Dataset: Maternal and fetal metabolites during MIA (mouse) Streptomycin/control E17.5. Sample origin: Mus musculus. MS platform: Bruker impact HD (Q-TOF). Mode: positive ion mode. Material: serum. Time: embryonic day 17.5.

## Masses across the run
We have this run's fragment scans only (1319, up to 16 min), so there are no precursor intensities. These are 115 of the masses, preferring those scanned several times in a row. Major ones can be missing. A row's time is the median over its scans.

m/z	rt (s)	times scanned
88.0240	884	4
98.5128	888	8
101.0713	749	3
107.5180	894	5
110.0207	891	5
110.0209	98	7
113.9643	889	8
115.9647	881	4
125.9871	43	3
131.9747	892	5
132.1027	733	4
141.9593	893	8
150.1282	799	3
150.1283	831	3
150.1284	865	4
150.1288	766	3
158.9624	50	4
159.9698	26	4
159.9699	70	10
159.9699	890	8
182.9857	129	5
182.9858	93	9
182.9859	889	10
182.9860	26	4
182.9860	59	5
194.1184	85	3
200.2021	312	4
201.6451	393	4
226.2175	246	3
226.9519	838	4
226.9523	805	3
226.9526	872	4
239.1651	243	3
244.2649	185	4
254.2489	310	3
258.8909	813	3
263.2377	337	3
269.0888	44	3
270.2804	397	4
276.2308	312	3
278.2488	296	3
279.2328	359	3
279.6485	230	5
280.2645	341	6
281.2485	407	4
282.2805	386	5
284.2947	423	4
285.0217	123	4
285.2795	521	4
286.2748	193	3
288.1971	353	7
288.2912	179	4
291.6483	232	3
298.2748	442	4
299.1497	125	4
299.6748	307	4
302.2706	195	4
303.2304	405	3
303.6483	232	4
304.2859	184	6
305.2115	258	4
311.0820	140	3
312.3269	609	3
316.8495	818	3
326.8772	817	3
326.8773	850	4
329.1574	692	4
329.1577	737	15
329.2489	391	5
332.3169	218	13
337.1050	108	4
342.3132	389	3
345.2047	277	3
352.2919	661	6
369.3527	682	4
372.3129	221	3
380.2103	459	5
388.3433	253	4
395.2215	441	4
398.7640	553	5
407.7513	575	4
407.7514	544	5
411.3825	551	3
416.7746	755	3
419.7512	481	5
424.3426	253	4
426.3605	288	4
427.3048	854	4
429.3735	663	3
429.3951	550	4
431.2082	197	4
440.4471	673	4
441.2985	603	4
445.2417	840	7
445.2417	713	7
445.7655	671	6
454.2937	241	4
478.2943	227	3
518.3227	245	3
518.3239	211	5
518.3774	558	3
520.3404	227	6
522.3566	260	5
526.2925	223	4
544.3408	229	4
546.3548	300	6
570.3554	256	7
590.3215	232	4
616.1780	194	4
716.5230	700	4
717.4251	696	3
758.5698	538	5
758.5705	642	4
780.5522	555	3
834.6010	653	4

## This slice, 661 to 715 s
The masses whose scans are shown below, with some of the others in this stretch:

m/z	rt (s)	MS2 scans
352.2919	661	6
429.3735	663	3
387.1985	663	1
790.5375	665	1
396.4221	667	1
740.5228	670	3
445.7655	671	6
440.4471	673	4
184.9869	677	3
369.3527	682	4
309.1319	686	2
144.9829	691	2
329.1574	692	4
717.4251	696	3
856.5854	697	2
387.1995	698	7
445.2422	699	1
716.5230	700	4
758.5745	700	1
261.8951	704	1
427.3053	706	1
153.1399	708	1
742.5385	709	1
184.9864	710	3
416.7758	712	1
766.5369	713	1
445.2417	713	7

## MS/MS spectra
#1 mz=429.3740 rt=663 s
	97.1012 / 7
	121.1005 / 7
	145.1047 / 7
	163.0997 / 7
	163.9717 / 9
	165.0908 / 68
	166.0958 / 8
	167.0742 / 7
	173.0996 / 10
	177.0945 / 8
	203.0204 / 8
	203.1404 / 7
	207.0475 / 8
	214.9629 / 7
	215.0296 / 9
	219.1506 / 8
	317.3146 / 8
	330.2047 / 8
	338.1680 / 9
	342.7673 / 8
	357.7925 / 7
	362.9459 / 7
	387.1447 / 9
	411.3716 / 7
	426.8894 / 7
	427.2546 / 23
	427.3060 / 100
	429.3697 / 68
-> Best ion formula, uncertain: C29H49O2+.

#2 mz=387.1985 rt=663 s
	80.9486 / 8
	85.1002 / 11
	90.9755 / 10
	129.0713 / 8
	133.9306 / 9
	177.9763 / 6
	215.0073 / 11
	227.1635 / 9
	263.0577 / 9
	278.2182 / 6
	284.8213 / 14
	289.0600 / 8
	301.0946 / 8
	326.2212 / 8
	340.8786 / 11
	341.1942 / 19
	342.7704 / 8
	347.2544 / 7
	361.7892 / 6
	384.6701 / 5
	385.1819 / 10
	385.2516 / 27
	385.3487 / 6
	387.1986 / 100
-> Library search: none. No formula scored well. Neutral losses: CH2O2 to 341.1942.

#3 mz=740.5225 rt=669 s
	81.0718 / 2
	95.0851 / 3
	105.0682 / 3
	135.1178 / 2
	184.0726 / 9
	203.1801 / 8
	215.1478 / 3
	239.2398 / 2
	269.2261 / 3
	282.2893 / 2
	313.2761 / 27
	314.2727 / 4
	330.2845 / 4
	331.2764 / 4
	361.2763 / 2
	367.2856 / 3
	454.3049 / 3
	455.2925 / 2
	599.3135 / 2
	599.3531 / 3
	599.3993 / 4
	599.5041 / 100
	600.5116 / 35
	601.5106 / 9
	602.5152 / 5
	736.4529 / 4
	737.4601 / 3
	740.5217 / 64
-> Ion formula C41H75NO8P+; adduct and structure open. Confidence 1.00. Likely class: Glycerophospholipids.
Fragment ions: m/z 740.5217 precursor; m/z 600.5116 C35H71NO4P+; m/z 599.5041 C39H67O4+; m/z 313.2761 C19H37O3+; m/z 203.1801 C15H23+; m/z 184.0726 C5H15NO4P+

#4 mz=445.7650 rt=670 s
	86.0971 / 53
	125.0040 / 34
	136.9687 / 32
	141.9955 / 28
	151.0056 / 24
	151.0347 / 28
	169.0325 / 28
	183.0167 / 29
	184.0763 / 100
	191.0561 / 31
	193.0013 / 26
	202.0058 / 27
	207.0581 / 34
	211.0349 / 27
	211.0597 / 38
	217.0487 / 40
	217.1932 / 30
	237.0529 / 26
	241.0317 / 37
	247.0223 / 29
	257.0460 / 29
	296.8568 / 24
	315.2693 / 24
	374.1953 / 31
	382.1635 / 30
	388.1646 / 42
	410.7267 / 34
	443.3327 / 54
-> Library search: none. No formula scored well. Neutral losses: H2O + NH3 to 410.7267.

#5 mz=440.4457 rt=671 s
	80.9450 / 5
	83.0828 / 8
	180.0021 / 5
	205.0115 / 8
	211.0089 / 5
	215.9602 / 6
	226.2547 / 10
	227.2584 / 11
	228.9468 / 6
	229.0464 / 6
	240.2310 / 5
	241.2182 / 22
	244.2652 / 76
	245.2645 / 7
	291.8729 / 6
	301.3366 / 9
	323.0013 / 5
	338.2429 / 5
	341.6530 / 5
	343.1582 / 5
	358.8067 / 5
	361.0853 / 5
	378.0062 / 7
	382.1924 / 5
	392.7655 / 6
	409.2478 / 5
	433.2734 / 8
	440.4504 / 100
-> Best ion formula, uncertain: C28H58NO2+. Confidence 0.83.
Fragment ions: m/z 440.4504 precursor; m/z 244.2652 C15H34NO+; m/z 241.2182 C15H29O2+; m/z 240.2310 C15H30NO+; m/z 226.2547 C15H32N+

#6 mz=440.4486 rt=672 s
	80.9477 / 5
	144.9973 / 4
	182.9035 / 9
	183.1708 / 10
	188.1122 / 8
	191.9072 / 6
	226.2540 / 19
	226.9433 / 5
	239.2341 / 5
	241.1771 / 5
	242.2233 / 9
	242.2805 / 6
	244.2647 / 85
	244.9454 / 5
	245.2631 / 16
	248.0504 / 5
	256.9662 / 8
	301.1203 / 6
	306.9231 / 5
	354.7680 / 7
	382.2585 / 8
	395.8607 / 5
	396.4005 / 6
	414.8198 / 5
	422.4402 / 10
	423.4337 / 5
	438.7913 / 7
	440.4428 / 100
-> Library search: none. Tentative formulas, best first: C28H58NO2+ 0.83. The first would be C28H57NO2 as [M+H]+. Assuming C28H58NO2+: fragments: 422.4402 C28H56NO+, 244.2647 C15H34NO+, 226.2540 C15H32N+. Neutral losses: H2O to 422.4402.

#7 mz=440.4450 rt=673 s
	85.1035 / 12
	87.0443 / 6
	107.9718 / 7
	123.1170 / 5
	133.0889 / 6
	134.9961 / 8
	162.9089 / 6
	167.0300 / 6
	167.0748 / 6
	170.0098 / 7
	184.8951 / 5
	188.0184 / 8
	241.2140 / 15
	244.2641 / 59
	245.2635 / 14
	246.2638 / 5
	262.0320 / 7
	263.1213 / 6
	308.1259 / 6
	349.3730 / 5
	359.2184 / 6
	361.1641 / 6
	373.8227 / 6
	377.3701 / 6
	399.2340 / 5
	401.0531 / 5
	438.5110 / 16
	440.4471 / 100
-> Best ion formula, uncertain: C28H58NO2+. This scan alone may not settle the call.

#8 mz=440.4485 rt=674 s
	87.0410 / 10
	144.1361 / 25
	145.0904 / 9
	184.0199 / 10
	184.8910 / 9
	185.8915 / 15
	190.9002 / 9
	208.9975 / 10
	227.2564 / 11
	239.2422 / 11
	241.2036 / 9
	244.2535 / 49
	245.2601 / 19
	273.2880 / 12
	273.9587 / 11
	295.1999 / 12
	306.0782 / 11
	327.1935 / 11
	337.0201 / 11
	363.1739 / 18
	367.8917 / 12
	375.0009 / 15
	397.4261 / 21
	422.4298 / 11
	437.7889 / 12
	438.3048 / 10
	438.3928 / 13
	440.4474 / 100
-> Best ion formula, uncertain: C28H58NO2+. This scan alone may not settle the call. Much of the strong signal is not assigned to this ion.

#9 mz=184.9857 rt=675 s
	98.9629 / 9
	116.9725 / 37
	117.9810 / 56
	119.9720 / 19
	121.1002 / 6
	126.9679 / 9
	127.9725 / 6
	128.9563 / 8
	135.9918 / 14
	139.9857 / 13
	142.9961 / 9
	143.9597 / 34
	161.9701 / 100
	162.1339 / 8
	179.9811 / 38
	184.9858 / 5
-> Reads as inorganic or metal-containing ion. Confidence 0.80.

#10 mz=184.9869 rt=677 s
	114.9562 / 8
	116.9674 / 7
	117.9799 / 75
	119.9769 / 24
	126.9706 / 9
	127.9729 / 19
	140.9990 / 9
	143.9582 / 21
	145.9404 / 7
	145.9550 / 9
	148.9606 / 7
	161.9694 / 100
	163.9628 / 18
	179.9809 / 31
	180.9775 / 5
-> Reads as inorganic or metal-containing ion. Confidence 0.80.

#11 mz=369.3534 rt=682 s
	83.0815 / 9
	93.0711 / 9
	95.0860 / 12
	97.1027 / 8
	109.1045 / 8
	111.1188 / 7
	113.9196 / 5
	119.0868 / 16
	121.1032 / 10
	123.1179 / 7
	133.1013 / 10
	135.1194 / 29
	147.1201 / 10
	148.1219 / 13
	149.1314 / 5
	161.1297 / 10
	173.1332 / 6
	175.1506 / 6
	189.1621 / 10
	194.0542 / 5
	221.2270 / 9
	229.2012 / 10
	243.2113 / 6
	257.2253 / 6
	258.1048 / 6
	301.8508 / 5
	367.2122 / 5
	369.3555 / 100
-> Best ion formula, uncertain: C27H45+.

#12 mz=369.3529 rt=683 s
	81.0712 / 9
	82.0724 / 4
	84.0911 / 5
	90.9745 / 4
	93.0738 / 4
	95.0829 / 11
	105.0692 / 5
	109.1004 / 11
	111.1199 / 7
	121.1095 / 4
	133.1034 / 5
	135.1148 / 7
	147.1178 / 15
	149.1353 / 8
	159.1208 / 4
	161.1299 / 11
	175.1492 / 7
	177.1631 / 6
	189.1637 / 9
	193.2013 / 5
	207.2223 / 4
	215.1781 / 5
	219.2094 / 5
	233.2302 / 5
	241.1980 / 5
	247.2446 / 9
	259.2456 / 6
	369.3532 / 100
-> Ion formula C27H45+; adduct and structure open.

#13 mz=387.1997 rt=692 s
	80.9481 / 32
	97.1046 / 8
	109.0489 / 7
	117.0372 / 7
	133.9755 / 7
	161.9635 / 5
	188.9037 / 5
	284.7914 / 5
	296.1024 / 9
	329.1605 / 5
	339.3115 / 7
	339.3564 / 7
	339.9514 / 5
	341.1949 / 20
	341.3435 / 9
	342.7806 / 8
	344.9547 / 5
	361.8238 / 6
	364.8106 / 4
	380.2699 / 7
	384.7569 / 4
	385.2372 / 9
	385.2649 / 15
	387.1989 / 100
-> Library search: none. No formula scored well. Neutral losses: CH2O2 to 341.1949.

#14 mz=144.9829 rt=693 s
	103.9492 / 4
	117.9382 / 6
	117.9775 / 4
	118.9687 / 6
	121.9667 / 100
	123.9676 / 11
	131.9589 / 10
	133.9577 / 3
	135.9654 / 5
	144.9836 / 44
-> Reads as inorganic or metal-containing ion. Confidence 0.80.

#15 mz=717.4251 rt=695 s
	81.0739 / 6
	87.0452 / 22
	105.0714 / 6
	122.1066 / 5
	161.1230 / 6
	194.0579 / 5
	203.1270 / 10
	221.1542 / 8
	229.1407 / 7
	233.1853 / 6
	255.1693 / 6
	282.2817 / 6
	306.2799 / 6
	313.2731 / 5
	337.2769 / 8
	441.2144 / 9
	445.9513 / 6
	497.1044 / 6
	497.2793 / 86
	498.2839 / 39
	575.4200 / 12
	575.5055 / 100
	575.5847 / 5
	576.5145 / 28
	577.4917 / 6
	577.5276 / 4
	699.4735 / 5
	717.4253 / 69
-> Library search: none. No formula scored well.

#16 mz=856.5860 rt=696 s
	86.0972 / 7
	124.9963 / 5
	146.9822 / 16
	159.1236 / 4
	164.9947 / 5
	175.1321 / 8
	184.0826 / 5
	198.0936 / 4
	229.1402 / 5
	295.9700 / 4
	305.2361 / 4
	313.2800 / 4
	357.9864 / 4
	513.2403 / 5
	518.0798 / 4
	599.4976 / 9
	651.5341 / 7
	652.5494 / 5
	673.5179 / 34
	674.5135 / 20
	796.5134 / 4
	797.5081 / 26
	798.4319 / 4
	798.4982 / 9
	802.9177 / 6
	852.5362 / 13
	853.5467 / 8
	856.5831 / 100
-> Best ion formula, uncertain: C48H84NNaO8P+. Confidence 0.58. Likely class: Glycerophospholipids.
Fragment ions: m/z 856.5831 precursor; m/z 797.5081 C45H75NaO8P+ (loss of C3H9N); m/z 513.2403 C27H39NaO6P+; m/z 229.1402 C10H22NaO4+; m/z 175.1321 C9H19O3+; m/z 146.9822 C2H5NaO4P+; m/z 86.0972 C5H12N+

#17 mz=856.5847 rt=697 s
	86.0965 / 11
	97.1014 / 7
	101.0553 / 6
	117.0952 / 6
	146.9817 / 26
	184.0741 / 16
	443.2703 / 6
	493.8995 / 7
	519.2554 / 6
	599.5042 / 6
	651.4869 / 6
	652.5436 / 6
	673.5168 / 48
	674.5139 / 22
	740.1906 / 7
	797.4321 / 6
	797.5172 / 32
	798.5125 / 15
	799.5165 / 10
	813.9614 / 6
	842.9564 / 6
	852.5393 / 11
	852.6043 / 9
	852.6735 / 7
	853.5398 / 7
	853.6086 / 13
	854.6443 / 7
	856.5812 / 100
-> Probably PC 40:6, C48H84NO8P, as [M+Na]+. Confidence 0.75.
Fragment ions: m/z 856.5812 precursor; m/z 798.5125 C44H74NNaO8P+ (loss of C4H10); m/z 797.5172 C45H75NaO8P+ (loss of C3H9N); m/z 519.2554 C28H40O7P+; m/z 146.9817 C2H5NaO4P+; m/z 97.1014 C7H13+; m/z 86.0965 C5H12N+

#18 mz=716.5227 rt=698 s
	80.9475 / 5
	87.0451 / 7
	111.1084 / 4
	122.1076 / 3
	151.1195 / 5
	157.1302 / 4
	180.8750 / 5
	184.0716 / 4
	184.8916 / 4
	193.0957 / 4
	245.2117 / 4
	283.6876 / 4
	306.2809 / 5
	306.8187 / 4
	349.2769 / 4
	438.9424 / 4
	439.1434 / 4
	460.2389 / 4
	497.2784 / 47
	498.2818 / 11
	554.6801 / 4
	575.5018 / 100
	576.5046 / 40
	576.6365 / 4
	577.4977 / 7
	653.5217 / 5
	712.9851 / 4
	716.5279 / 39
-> Lipid: PE 34:2 (C39H74NO8P, [M+H]+). Only the total of carbons and double bonds is known.
Fragment ions: m/z 716.5279 precursor; m/z 577.4977 C33H70O5P+; m/z 575.5018 C37H67O4+; m/z 306.2809 C20H36NO+; m/z 87.0451 C4H7O2+

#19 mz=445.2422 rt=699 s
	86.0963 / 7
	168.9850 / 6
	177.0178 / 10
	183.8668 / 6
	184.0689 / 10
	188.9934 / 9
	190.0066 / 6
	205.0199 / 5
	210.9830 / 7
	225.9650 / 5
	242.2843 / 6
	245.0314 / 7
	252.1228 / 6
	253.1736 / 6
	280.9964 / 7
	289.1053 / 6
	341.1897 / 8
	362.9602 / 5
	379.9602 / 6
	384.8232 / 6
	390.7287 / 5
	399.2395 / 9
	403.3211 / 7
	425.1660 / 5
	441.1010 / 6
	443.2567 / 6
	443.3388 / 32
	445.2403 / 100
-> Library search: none. No formula scored well. Neutral losses: CH2O2 to 399.2395.

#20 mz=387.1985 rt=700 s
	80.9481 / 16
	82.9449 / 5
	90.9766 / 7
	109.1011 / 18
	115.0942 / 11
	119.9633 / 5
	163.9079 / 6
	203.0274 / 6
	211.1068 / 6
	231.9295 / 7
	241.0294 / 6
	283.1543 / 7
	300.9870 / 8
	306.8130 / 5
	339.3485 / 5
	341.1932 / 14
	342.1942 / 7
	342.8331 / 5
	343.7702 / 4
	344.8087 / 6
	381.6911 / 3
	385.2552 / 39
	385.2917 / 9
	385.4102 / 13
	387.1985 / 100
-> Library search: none. No formula scored well. Neutral losses: CH2O2 to 341.1932.

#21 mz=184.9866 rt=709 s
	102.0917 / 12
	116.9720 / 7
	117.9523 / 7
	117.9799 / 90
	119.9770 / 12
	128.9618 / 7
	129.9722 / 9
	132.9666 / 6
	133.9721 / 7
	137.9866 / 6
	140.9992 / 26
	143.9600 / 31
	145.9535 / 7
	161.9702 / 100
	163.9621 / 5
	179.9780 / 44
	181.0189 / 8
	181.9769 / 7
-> Reads as inorganic or metal-containing ion. Confidence 0.80.

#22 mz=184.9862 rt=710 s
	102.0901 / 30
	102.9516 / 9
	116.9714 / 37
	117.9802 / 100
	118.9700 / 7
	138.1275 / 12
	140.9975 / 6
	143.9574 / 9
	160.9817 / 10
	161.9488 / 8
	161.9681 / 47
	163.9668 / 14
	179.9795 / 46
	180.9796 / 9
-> Reads as inorganic or metal-containing ion. Confidence 0.80.

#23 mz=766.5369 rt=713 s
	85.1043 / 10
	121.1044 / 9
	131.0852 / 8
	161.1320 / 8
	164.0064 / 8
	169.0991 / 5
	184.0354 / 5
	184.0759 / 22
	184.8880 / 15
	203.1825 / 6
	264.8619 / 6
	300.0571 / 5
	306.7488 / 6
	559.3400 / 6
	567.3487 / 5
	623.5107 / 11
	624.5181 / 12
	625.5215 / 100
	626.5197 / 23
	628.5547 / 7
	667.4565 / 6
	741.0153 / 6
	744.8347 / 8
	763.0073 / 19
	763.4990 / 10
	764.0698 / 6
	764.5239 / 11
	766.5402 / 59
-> Ion formula C43H77NO8P+; adduct and structure open. Confidence 0.91. Likely class: Glycerophospholipids.
Fragment ions: m/z 766.5402 precursor; m/z 625.5215 C41H69O4+; m/z 567.3487 C31H52O7P+; m/z 559.3400 C29H52O8P+; m/z 184.0759 C12H10NO+; m/z 169.0991 C6H18O3P+; m/z 161.1320 C12H17+; m/z 131.0852 C10H11+

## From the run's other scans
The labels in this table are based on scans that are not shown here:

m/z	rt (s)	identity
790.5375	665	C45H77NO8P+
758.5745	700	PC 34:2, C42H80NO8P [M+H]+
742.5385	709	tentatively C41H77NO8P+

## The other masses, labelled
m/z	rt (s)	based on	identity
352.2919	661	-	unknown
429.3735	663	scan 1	tentatively C29H49O2+
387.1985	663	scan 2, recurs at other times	unknown (perhaps background, or a peak's tail)
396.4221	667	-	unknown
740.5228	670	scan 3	C41H75NO8P+
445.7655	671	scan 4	unknown
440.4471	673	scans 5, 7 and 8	tentatively C28H58NO2+
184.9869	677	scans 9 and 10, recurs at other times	probably an inorganic or metal-containing ion (perhaps background, or a peak's tail)
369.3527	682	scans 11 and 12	tentatively C27H45+
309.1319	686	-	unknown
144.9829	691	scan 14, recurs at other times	probably an inorganic or metal-containing ion (perhaps background, or a peak's tail)
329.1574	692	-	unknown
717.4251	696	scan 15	unknown
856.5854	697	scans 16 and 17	likely PC 40:6, C48H84NO8P [M+Na]+
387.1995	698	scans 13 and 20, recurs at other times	unknown (perhaps background, or a peak's tail)
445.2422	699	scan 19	unknown
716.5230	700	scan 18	PE 34:2, C39H74NO8P [M+H]+
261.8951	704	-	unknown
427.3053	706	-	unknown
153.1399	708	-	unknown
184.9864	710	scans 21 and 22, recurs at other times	probably an inorganic or metal-containing ion (perhaps background, or a peak's tail)
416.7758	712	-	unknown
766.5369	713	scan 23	C43H77NO8P+
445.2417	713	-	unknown